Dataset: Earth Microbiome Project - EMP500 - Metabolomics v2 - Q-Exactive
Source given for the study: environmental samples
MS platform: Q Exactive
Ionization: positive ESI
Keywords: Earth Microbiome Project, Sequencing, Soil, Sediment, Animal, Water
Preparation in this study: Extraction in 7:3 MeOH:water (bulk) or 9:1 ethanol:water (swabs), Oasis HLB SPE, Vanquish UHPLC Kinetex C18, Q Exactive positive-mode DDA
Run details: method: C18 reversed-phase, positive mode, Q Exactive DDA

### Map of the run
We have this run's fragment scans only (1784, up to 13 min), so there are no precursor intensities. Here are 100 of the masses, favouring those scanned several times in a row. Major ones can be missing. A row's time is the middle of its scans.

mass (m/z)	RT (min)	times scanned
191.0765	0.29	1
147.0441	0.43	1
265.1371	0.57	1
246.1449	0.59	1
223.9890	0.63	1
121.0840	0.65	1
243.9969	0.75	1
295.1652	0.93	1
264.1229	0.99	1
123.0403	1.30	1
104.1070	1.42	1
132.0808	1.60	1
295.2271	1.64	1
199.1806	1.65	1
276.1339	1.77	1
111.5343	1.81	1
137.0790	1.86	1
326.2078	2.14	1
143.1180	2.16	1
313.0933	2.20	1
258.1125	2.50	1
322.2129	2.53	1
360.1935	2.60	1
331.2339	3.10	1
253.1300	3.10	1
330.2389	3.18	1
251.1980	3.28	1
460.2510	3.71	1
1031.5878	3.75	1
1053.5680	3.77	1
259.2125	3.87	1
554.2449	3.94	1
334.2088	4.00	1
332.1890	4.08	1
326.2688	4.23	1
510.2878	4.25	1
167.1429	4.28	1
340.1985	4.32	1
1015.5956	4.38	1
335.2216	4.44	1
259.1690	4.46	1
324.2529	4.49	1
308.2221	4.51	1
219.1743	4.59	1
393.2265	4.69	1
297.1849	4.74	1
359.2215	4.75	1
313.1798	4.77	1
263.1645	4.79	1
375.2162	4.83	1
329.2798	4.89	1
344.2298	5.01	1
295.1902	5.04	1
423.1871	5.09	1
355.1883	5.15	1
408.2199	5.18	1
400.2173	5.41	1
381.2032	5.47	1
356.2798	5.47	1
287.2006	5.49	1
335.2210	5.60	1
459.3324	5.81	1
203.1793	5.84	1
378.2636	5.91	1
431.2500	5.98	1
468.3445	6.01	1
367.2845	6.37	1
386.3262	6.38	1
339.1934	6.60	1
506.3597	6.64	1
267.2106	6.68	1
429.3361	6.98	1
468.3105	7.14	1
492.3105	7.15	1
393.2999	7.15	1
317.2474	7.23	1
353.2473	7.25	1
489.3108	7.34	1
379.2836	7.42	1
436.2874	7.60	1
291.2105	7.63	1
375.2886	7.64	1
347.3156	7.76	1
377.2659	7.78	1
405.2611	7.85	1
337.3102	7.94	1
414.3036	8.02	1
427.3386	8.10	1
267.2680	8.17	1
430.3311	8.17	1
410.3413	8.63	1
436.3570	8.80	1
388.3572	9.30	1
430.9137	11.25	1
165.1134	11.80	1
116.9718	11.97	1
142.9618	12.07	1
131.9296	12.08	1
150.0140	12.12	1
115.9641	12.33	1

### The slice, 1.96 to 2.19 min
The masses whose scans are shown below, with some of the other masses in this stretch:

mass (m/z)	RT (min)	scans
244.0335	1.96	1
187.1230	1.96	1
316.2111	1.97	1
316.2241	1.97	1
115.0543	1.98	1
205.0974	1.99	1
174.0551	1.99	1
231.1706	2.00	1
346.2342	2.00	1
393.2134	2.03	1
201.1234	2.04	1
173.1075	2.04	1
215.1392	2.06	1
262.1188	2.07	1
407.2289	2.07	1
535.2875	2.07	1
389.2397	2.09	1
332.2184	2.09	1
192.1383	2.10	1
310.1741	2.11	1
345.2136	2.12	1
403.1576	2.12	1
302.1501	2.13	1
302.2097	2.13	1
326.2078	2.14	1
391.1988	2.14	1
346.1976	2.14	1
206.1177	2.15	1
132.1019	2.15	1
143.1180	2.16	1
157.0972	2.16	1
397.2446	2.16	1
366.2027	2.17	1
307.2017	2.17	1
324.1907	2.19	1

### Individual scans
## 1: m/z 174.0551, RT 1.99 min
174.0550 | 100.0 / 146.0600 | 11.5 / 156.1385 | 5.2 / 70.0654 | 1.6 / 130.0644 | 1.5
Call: Tentatively Quinoline-3-carboxylic acid, O=C(O)c1cnc2ccccc2c1 or a related isomer (C10H7NO2, [M+H]+). Class: Quinolines and derivatives.
Assigned peaks:
  130.0644 = C9H8N+ loss of CO2
  146.0600 = C9H8NO+ loss of CO
  174.0550 = C10H8NO2+ precursor
Ranked candidates for C10H7NO2 [M+H]+:
  Quinoline-3-carboxylic acid, O=C(O)c1cnc2ccccc2c1: 0.44
  quinolin-3-yl formate, O=COc1cnc2ccccc2c1: 0.04
  not listed: 0.52

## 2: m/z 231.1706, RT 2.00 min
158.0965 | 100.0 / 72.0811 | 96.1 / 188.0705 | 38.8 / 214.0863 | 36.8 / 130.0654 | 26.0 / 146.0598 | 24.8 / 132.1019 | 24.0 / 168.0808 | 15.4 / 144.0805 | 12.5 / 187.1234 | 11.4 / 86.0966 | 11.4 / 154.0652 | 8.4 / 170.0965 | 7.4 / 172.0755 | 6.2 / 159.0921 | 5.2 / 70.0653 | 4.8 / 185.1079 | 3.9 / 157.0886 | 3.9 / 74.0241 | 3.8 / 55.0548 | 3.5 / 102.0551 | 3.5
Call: Likely formula C11H22N2O3 ([M+H]+, ion C11H23N2O3+). Much of the strong signal is not assigned to this ion.

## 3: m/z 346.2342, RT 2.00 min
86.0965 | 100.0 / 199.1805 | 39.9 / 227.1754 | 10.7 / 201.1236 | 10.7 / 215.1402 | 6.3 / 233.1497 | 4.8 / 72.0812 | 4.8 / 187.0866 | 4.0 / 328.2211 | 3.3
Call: Tentatively Leu-Leu-Thr, CC(C)CC(N)C(=O)NC(CC(C)C)C(=O)NC(C(=O)O)C(C)O or a related isomer (C16H31N3O5, [M+H]+).
Assigned peaks:
  72.0812 = C4H10N+
  86.0965 = C5H12N+
  187.0866 = C11H11N2O+
  199.1805 = C11H23N2O+
  201.1236 = C9H17N2O3+
  227.1754 = C12H23N2O2+
  233.1497 = C10H21N2O4+

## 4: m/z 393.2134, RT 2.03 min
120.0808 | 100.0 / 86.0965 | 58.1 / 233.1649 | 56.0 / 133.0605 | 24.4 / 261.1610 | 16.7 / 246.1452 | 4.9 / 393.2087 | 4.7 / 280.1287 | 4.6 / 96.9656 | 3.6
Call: Tentatively Leu-Phe-Asn, CC(C)CC(N)C(=O)NC(Cc1ccccc1)C(=O)NC(CC(N)=O)C(=O)O or a related isomer (C19H28N4O5, [M+H]+). Class: Polypeptides.
Assigned peaks:
  86.0965 = C5H12N+
  120.0808 = C8H10N+
  133.0605 = C4H9N2O3+
  233.1649 = C14H21N2O+
  246.1452 = C10H20N3O4+
  280.1287 = C13H18N3O4+
  393.2087 = C19H29N4O5+ precursor
Ranked candidates for C19H28N4O5 [M+H]+:
  Leu-Phe-Asn, CC(C)CC(N)C(=O)NC(Cc1ccccc1)C(=O)NC(CC(N)=O)C(=O)O: 0.08
  Ile-Phe-Asn, CCC(C)C(N)C(=O)NC(Cc1ccccc1)C(=O)NC(CC(N)=O)C(=O)O: 0.04
  not listed: 0.88

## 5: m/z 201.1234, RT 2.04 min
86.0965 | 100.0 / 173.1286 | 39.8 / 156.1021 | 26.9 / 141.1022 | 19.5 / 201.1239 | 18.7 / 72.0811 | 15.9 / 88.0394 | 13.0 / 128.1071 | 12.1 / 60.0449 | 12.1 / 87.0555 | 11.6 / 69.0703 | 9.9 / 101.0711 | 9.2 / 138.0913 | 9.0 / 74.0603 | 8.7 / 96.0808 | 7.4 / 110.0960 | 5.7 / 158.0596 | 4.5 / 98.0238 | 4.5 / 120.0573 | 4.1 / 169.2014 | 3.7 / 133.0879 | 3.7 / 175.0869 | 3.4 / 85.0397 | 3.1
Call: Composition C9H17N2O3+; not identified further. Class: Carboxylic acids and derivatives. Possibly formed in the source.
Assigned peaks:
  60.0449 = C2H6NO+
  69.0703 = C5H9+
  72.0811 = C4H10N+
  74.0603 = C3H8NO+
  86.0965 = C5H12N+
  87.0555 = C3H7N2O+
  88.0394 = C3H6NO2+
  96.0808 = C6H10N+
  98.0238 = C4H4NO2+
  101.0711 = C4H9N2O+
  110.0960 = C7H12N+ loss of C2H5NO3
  128.1071 = C7H14NO+ loss of C2H3NO2
  138.0913 = C8H12NO+ loss of CH5NO2
  141.1022 = C7H13N2O+ loss of C2H4O2
  156.1021 = C8H14NO2+ loss of CH3NO
  173.1286 = C8H17N2O2+ loss of CO
  201.1239 = C9H17N2O3+ precursor

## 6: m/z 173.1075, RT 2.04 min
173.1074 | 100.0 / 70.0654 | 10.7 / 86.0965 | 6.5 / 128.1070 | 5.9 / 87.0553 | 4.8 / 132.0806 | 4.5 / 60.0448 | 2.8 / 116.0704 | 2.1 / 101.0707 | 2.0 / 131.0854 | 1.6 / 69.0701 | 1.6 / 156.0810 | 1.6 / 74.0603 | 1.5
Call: Ion formula probably C11H13N2+.

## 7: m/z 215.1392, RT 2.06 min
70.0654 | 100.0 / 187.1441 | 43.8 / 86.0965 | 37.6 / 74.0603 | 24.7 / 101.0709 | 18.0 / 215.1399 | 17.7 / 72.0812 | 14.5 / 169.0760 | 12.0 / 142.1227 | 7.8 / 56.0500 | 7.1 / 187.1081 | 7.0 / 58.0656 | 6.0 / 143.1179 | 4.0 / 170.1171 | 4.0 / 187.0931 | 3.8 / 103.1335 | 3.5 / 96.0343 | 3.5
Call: Likely formula C10H18N2O3 ([M+H]+, ion C10H19N2O3+).
Assigned peaks:
  56.0500 = C3H6N+
  58.0656 = C3H8N+
  70.0654 = C4H8N+
  72.0812 = C4H10N+
  74.0603 = C3H8NO+
  86.0965 = C5H12N+
  101.0709 = C4H9N2O+
  142.1227 = C8H16NO+ loss of C2H3NO2
  143.1179 = C7H15N2O+ loss of C3H4O2
  187.1081 = C8H15N2O3+ loss of C2H4
  187.1441 = C9H19N2O2+ loss of CO
  215.1399 = C10H19N2O3+ precursor
Ranked candidates for C10H18N2O3 [M+H]+:
  CC(C)CC1NC(=O)C(C(C)O)NC1=O: 0.10
  3-butan-2-yl-6-(1-hydroxyethyl)piperazine-2,5-dione, CCC(C)C1NC(=O)C(C(C)O)NC1=O (in silico): 0.05
  not listed: 0.85

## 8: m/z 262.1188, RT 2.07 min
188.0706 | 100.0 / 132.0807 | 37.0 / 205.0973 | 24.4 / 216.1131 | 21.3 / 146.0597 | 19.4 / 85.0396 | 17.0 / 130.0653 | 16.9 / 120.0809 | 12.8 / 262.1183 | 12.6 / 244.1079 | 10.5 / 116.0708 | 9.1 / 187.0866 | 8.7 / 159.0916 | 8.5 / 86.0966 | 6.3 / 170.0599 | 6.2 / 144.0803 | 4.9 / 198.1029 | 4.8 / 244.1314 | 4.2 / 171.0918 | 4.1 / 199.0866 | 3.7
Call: Tentatively Glycyl-tryptophan, NCC(=O)NC(Cc1c[nH]c2ccccc12)C(=O)O or a related isomer (C13H15N3O3, [M+H]+). Class: Carboxylic acids and derivatives.
Assigned peaks:
  85.0396 = C3H5N2O+
  86.0966 = C5H12N+
  116.0708 = C5H10NO2+
  120.0809 = C8H10N+
  130.0653 = C9H8N+
  132.0807 = C9H10N+
  144.0803 = C10H10N+
  146.0597 = C9H8NO+
  159.0916 = C10H11N2+
  170.0599 = C11H8NO+ loss of C2H8N2O2
  171.0918 = C11H11N2+ loss of C2H5NO3
  187.0866 = C11H11N2O+ loss of C2H5NO2
  188.0706 = C11H10NO2+ loss of C2H6N2O
  198.1029 = C12H12N3+ loss of CH2O2 + H2O
  205.0973 = C11H13N2O2+ loss of C2H3NO
  216.1131 = C12H14N3O+ loss of CH2O2
  244.1079 = C13H14N3O2+ loss of H2O
  262.1183 = C13H16N3O3+ precursor

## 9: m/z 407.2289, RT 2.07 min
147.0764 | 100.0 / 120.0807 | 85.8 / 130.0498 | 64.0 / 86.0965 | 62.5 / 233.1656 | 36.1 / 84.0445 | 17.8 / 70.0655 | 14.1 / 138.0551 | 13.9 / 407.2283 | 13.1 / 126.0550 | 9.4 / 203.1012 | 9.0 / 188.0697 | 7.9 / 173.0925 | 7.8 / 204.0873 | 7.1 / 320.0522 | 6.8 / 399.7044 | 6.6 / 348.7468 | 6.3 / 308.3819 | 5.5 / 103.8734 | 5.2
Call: Tentatively Phe-Leu-Gln, CC(C)CC(NC(=O)C(N)Cc1ccccc1)C(=O)NC(CCC(N)=O)C(=O)O or a related isomer (C20H30N4O5, [M+H]+). Class: Polypeptides.
Assigned peaks:
  70.0655 = C4H8N+
  84.0445 = C4H6NO+
  86.0965 = C5H12N+
  120.0807 = C8H10N+
  126.0550 = C6H8NO2+
  130.0498 = C5H8NO3+
  138.0551 = C7H8NO2+
  147.0764 = C5H11N2O3+
  173.0925 = C7H13N2O3+
  188.0697 = C11H10NO2+
  204.0873 = C8H14NO5+
  233.1656 = C14H21N2O+
  407.2283 = C20H31N4O5+ precursor
Ranked candidates for C20H30N4O5 [M+H]+:
  Phe-Leu-Gln, CC(C)CC(NC(=O)C(N)Cc1ccccc1)C(=O)NC(CCC(N)=O)C(=O)O: 0.41
  Phe-Ile-Gln, CCC(C)C(NC(=O)C(N)Cc1ccccc1)C(=O)NC(CCC(N)=O)C(=O)O: 0.08
  not listed: 0.51

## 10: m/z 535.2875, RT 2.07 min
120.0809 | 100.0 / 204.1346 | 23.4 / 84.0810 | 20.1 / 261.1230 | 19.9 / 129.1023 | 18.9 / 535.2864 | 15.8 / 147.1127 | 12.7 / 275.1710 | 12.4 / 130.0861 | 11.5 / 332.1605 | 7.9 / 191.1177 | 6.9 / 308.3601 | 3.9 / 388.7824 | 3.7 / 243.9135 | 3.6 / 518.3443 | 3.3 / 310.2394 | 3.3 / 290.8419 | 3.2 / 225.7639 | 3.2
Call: Likely formula C25H38N6O7 ([M+H]+, ion C25H39N6O7+). Class: Polypeptides.
Assigned peaks:
  84.0810 = C5H10N+
  120.0809 = C8H10N+
  129.1023 = C6H13N2O+
  130.0861 = C6H12NO2+
  147.1127 = C6H15N2O2+
  191.1177 = C11H15N2O+
  204.1346 = C8H18N3O3+
  261.1230 = C14H17N2O3+
  275.1710 = C11H23N4O4+
  332.1605 = C17H22N3O4+
  535.2864 = C25H39N6O7+ precursor
Ranked candidates for C25H38N6O7 [M+H]+:
  CC(=O)NC(C)C(=O)NC(Cc1ccccc1)C(=O)NC(C)C(=O)NCC(=O)NC(CCCCN)C(=O)O (in silico): 0.20
  not listed: 0.80

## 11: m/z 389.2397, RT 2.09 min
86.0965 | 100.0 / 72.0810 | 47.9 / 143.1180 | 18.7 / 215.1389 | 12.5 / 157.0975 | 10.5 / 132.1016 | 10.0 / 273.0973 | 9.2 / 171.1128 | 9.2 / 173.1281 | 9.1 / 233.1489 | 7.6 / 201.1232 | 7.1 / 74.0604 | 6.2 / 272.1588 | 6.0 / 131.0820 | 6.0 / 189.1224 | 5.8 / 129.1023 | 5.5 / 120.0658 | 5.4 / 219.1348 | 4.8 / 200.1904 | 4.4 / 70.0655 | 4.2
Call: Likely formula C17H32N4O6 ([M+H]+, ion C17H33N4O6+).
Assigned peaks:
  70.0655 = C4H8N+
  72.0810 = C4H10N+
  74.0604 = C3H8NO+
  86.0965 = C5H12N+
  120.0658 = C4H10NO3+
  129.1023 = C6H13N2O+
  131.0820 = C5H11N2O2+
  132.1016 = C6H14NO2+
  143.1180 = C7H15N2O+
  157.0975 = C7H13N2O2+
  171.1128 = C8H15N2O2+
  173.1281 = C8H17N2O2+
  189.1224 = C8H17N2O3+
  201.1232 = C9H17N2O3+
  215.1389 = C10H19N2O3+
  219.1348 = C9H19N2O4+
  233.1489 = C10H21N2O4+

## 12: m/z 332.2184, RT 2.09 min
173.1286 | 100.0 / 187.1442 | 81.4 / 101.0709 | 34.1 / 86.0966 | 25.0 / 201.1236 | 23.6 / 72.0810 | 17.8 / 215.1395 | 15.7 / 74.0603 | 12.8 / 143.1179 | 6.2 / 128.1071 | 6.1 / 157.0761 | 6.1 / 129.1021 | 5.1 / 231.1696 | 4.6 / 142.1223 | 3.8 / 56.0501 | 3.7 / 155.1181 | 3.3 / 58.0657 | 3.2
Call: Likely formula C15H29N3O5 ([M+H]+, ion C15H30N3O5+).
Assigned peaks:
  72.0810 = C4H10N+
  74.0603 = C3H8NO+
  86.0966 = C5H12N+
  101.0709 = C4H9N2O+
  128.1071 = C7H14NO+
  129.1021 = C6H13N2O+
  143.1179 = C7H15N2O+
  157.0761 = C10H9N2+
  173.1286 = C8H17N2O2+
  187.1442 = C9H19N2O2+
  201.1236 = C9H17N2O3+
  215.1395 = C10H19N2O3+
  231.1696 = C11H23N2O3+
Ranked candidates for C15H29N3O5 [M+H]+:
  Thr-Val-Leu, CC(C)CC(NC(=O)C(NC(=O)C(N)C(C)O)C(C)C)C(=O)O: 0.20
  Thr-Val-Ile, CCC(C)C(NC(=O)C(NC(=O)C(N)C(C)O)C(C)C)C(=O)O: 0.14
  not listed: 0.66

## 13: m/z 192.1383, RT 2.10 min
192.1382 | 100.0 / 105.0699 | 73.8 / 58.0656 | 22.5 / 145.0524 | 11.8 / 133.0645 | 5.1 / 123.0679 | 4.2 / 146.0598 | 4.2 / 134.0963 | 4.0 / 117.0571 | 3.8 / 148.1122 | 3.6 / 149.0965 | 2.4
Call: Likely formula C12H17NO ([M+H]+, ion C12H18NO+).
Assigned peaks:
  58.0656 = C3H8N+
  105.0699 = C8H9+ loss of C4H9NO
  133.0645 = C9H9O+ loss of C3H9N
  134.0963 = C9H12N+ loss of C3H6O
  148.1122 = C10H14N+ loss of C2H4O
  192.1382 = C12H18NO+ precursor
Ranked candidates:
  Phendimetrazine, CC1C(c2ccccc2)OCCN1C as [M+H]+: 0.05
  trimethyl-(2-oxo-1-phenylpropyl)azanium, CC(=O)C(c1ccccc1)[N+](C)(C)C as [M]+: 0.05
  not listed: 0.90

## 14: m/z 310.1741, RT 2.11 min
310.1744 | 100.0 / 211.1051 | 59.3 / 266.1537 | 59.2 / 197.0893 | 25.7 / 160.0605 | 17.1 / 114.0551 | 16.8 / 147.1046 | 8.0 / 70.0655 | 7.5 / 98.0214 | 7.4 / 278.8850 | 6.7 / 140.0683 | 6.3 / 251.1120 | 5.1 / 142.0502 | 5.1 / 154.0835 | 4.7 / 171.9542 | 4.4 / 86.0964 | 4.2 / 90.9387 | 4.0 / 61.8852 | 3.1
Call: Likely formula C13H25N3O4 ([M+Na]+, ion C13H25N3NaO4+). A better scan would help confirm this.
Assigned peaks:
  70.0655 = C4H8N+
  86.0964 = C5H12N+
  98.0214 = C2H5NNaO2+
  114.0551 = C5H8NO2+
  140.0683 = C5H11NNaO2+
  142.0502 = C6H8NO3+
  147.1046 = C10H13N+•
  154.0835 = C6H13NNaO2+
  160.0605 = C6H10NO4+
  197.0893 = C7H14N2NaO3+
  211.1051 = C8H16N2NaO3+ loss of C5H9NO
  310.1744 = C13H25N3NaO4+ precursor
Ranked candidates for C13H25N3O4 [M+Na]+:
  Ile-Gly-Val, CCC(C)C(N)C(=O)NCC(=O)NC(C(=O)O)C(C)C: 0.10
  not listed: 0.90

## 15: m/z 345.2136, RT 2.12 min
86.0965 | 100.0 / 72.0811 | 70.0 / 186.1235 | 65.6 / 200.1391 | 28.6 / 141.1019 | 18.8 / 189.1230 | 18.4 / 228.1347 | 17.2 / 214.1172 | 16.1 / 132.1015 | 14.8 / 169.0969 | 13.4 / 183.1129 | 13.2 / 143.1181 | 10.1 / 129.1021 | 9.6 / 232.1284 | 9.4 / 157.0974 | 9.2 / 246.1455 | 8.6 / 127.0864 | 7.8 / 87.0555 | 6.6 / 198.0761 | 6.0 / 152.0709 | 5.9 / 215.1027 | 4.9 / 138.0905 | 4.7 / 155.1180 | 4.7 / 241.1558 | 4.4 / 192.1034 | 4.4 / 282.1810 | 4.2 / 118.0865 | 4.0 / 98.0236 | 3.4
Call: Likely formula C15H28N4O5 ([M+H]+, ion C15H29N4O5+).
Assigned peaks:
  72.0811 = C4H10N+
  86.0965 = C5H12N+
  87.0555 = C3H7N2O+
  127.0864 = C6H11N2O+
  129.1021 = C6H13N2O+
  132.1015 = C6H14NO2+
  138.0905 = C8H12NO+
  141.1019 = C7H13N2O+
  143.1181 = C7H15N2O+
  152.0709 = C8H10NO2+
  155.1180 = C8H15N2O+
  157.0974 = C7H13N2O2+
  169.0969 = C8H13N2O2+
  183.1129 = C9H15N2O2+
  186.1235 = C8H16N3O2+
  189.1230 = C8H17N2O3+
  198.0761 = C9H12NO4+
  200.1391 = C9H18N3O2+
  215.1027 = C9H15N2O4+
  228.1347 = C10H18N3O3+
  232.1284 = C9H18N3O4+
  246.1455 = C10H20N3O4+ loss of C5H9NO
  282.1810 = C14H24N3O3+ loss of CH5NO2
Ranked candidates for C15H28N4O5 [M+H]+:
  Asn-Val-Ile, CCC(C)C(NC(=O)C(NC(=O)C(N)CC(N)=O)C(C)C)C(=O)O: 0.11
  Asn-Val-Leu, CC(C)CC(NC(=O)C(NC(=O)C(N)CC(N)=O)C(C)C)C(=O)O: 0.05
  not listed: 0.84

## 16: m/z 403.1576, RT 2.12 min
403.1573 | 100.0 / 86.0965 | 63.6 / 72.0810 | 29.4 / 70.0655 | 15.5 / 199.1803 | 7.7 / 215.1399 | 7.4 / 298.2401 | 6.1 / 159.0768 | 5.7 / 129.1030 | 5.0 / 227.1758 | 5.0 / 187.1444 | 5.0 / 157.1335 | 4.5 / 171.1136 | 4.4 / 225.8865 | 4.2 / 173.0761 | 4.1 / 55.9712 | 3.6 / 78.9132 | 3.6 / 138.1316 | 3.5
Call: Low-mass fragments fit 159.0768 C6H11N2O3+, 157.1335 C8H17N2O+, 86.0965 C5H12N+, 72.0810 C4H10N+, 70.0655 C4H8N+. Often a marker: 86.0965 (leucine or isoleucine immonium), 70.0655 (proline immonium); isomers are possible. No confident formula. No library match.

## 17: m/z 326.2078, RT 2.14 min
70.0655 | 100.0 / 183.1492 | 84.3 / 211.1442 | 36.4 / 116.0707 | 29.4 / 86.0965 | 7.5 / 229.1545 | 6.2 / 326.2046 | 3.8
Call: Likely formula C16H27N3O4 ([M+H]+, ion C16H28N3O4+).
Assigned peaks:
  70.0655 = C4H8N+
  86.0965 = C5H12N+
  116.0707 = C5H10NO2+
  183.1492 = C10H19N2O+
  211.1442 = C11H19N2O2+
  229.1545 = C11H21N2O3+ loss of C5H7NO
  326.2046 = C16H28N3O4+ precursor
Ranked candidates for C16H27N3O4 [M+H]+:
  Pro-Leu-Pro, CC(C)CC(NC(=O)C1CCCN1)C(=O)N1CCCC1C(=O)O: 0.21
  Pro-Ile-Pro, CCC(C)C(NC(=O)C1CCCN1)C(=O)N1CCCC1C(=O)O: 0.18
  not listed: 0.61

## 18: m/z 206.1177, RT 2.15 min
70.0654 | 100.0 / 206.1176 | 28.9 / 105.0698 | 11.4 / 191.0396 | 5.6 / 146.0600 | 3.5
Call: Composition C12H16NO2+; not identified further. Possibly formed in the source.
Assigned peaks:
  70.0654 = C4H8N+
  105.0698 = C8H9+
  206.1176 = C12H16NO2+ precursor

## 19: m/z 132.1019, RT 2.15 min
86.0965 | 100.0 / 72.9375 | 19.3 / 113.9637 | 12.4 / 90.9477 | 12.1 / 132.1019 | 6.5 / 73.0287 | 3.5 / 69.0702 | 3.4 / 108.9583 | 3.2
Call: Composition C6H14NO2+; not identified further. Class: Carboxylic acids and derivatives. Possibly formed in the source.
Assigned peaks:
  86.0965 = C5H12N+ loss of CH2O2
  132.1019 = C6H14NO2+ precursor

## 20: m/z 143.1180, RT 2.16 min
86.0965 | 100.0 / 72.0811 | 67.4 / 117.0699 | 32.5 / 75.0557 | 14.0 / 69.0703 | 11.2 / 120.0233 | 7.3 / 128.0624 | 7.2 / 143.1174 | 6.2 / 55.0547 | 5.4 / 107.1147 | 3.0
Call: Composition C7H15N2O+; not identified further. Class: Carboxylic acids and derivatives.
Assigned peaks:
  55.0547 = C4H7+ loss of C3H8N2O
  69.0703 = C5H9+ loss of C2H6N2O
  72.0811 = C4H10N+ loss of C3H5NO
  75.0557 = C2H7N2O+ loss of C5H8
  86.0965 = C5H12N+ loss of C2H3NO
  143.1174 = C7H15N2O+ precursor

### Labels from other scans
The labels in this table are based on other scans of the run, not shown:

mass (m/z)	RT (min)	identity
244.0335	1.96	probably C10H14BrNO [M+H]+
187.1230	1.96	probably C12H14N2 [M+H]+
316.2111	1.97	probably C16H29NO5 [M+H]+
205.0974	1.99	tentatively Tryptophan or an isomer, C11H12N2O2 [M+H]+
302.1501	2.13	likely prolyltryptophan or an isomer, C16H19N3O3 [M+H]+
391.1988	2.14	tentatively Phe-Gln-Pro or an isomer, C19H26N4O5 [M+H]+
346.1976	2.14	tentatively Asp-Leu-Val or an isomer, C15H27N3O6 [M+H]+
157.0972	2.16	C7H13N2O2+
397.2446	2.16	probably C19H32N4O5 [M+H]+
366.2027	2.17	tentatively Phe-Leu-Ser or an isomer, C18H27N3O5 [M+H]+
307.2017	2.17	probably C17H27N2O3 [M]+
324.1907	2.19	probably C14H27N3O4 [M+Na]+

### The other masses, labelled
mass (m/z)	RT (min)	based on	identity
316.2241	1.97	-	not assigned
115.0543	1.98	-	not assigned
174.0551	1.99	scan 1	tentatively Quinoline-3-carboxylic acid or an isomer, C10H7NO2 [M+H]+
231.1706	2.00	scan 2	probably C11H22N2O3 [M+H]+ (the spectrum may be mixed)
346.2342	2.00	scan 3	tentatively Leu-Leu-Thr or an isomer, C16H31N3O5 [M+H]+
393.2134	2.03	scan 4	tentatively Leu-Phe-Asn or an isomer, C19H28N4O5 [M+H]+
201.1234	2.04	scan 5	C9H17N2O3+
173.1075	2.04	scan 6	tentatively C11H13N2+
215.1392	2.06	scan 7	probably C10H18N2O3 [M+H]+
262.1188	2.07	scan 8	tentatively Glycyl-tryptophan or an isomer, C13H15N3O3 [M+H]+
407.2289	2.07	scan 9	tentatively Phe-Leu-Gln or an isomer, C20H30N4O5 [M+H]+
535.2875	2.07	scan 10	probably C25H38N6O7 [M+H]+
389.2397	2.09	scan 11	probably C17H32N4O6 [M+H]+
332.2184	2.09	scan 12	probably C15H29N3O5 [M+H]+
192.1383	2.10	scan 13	probably C12H17NO [M+H]+
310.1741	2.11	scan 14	probably C13H25N3O4 [M+Na]+
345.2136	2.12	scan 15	probably C15H28N4O5 [M+H]+
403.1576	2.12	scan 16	not assigned
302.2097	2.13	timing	probably [M+H]+ of the molecule that gives 324.1907 (C14H27N3O4)
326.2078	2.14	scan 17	probably C16H27N3O4 [M+H]+
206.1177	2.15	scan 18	C12H16NO2+
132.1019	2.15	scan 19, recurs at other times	C6H14NO2+ (perhaps background, or a peak's tail)
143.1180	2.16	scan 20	C7H15N2O+

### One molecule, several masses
- At 2.19 min, 2 masses probably come from one molecule, C14H27N3O4: 324.1907 [M+Na]+ and 302.2097 [M+H]+.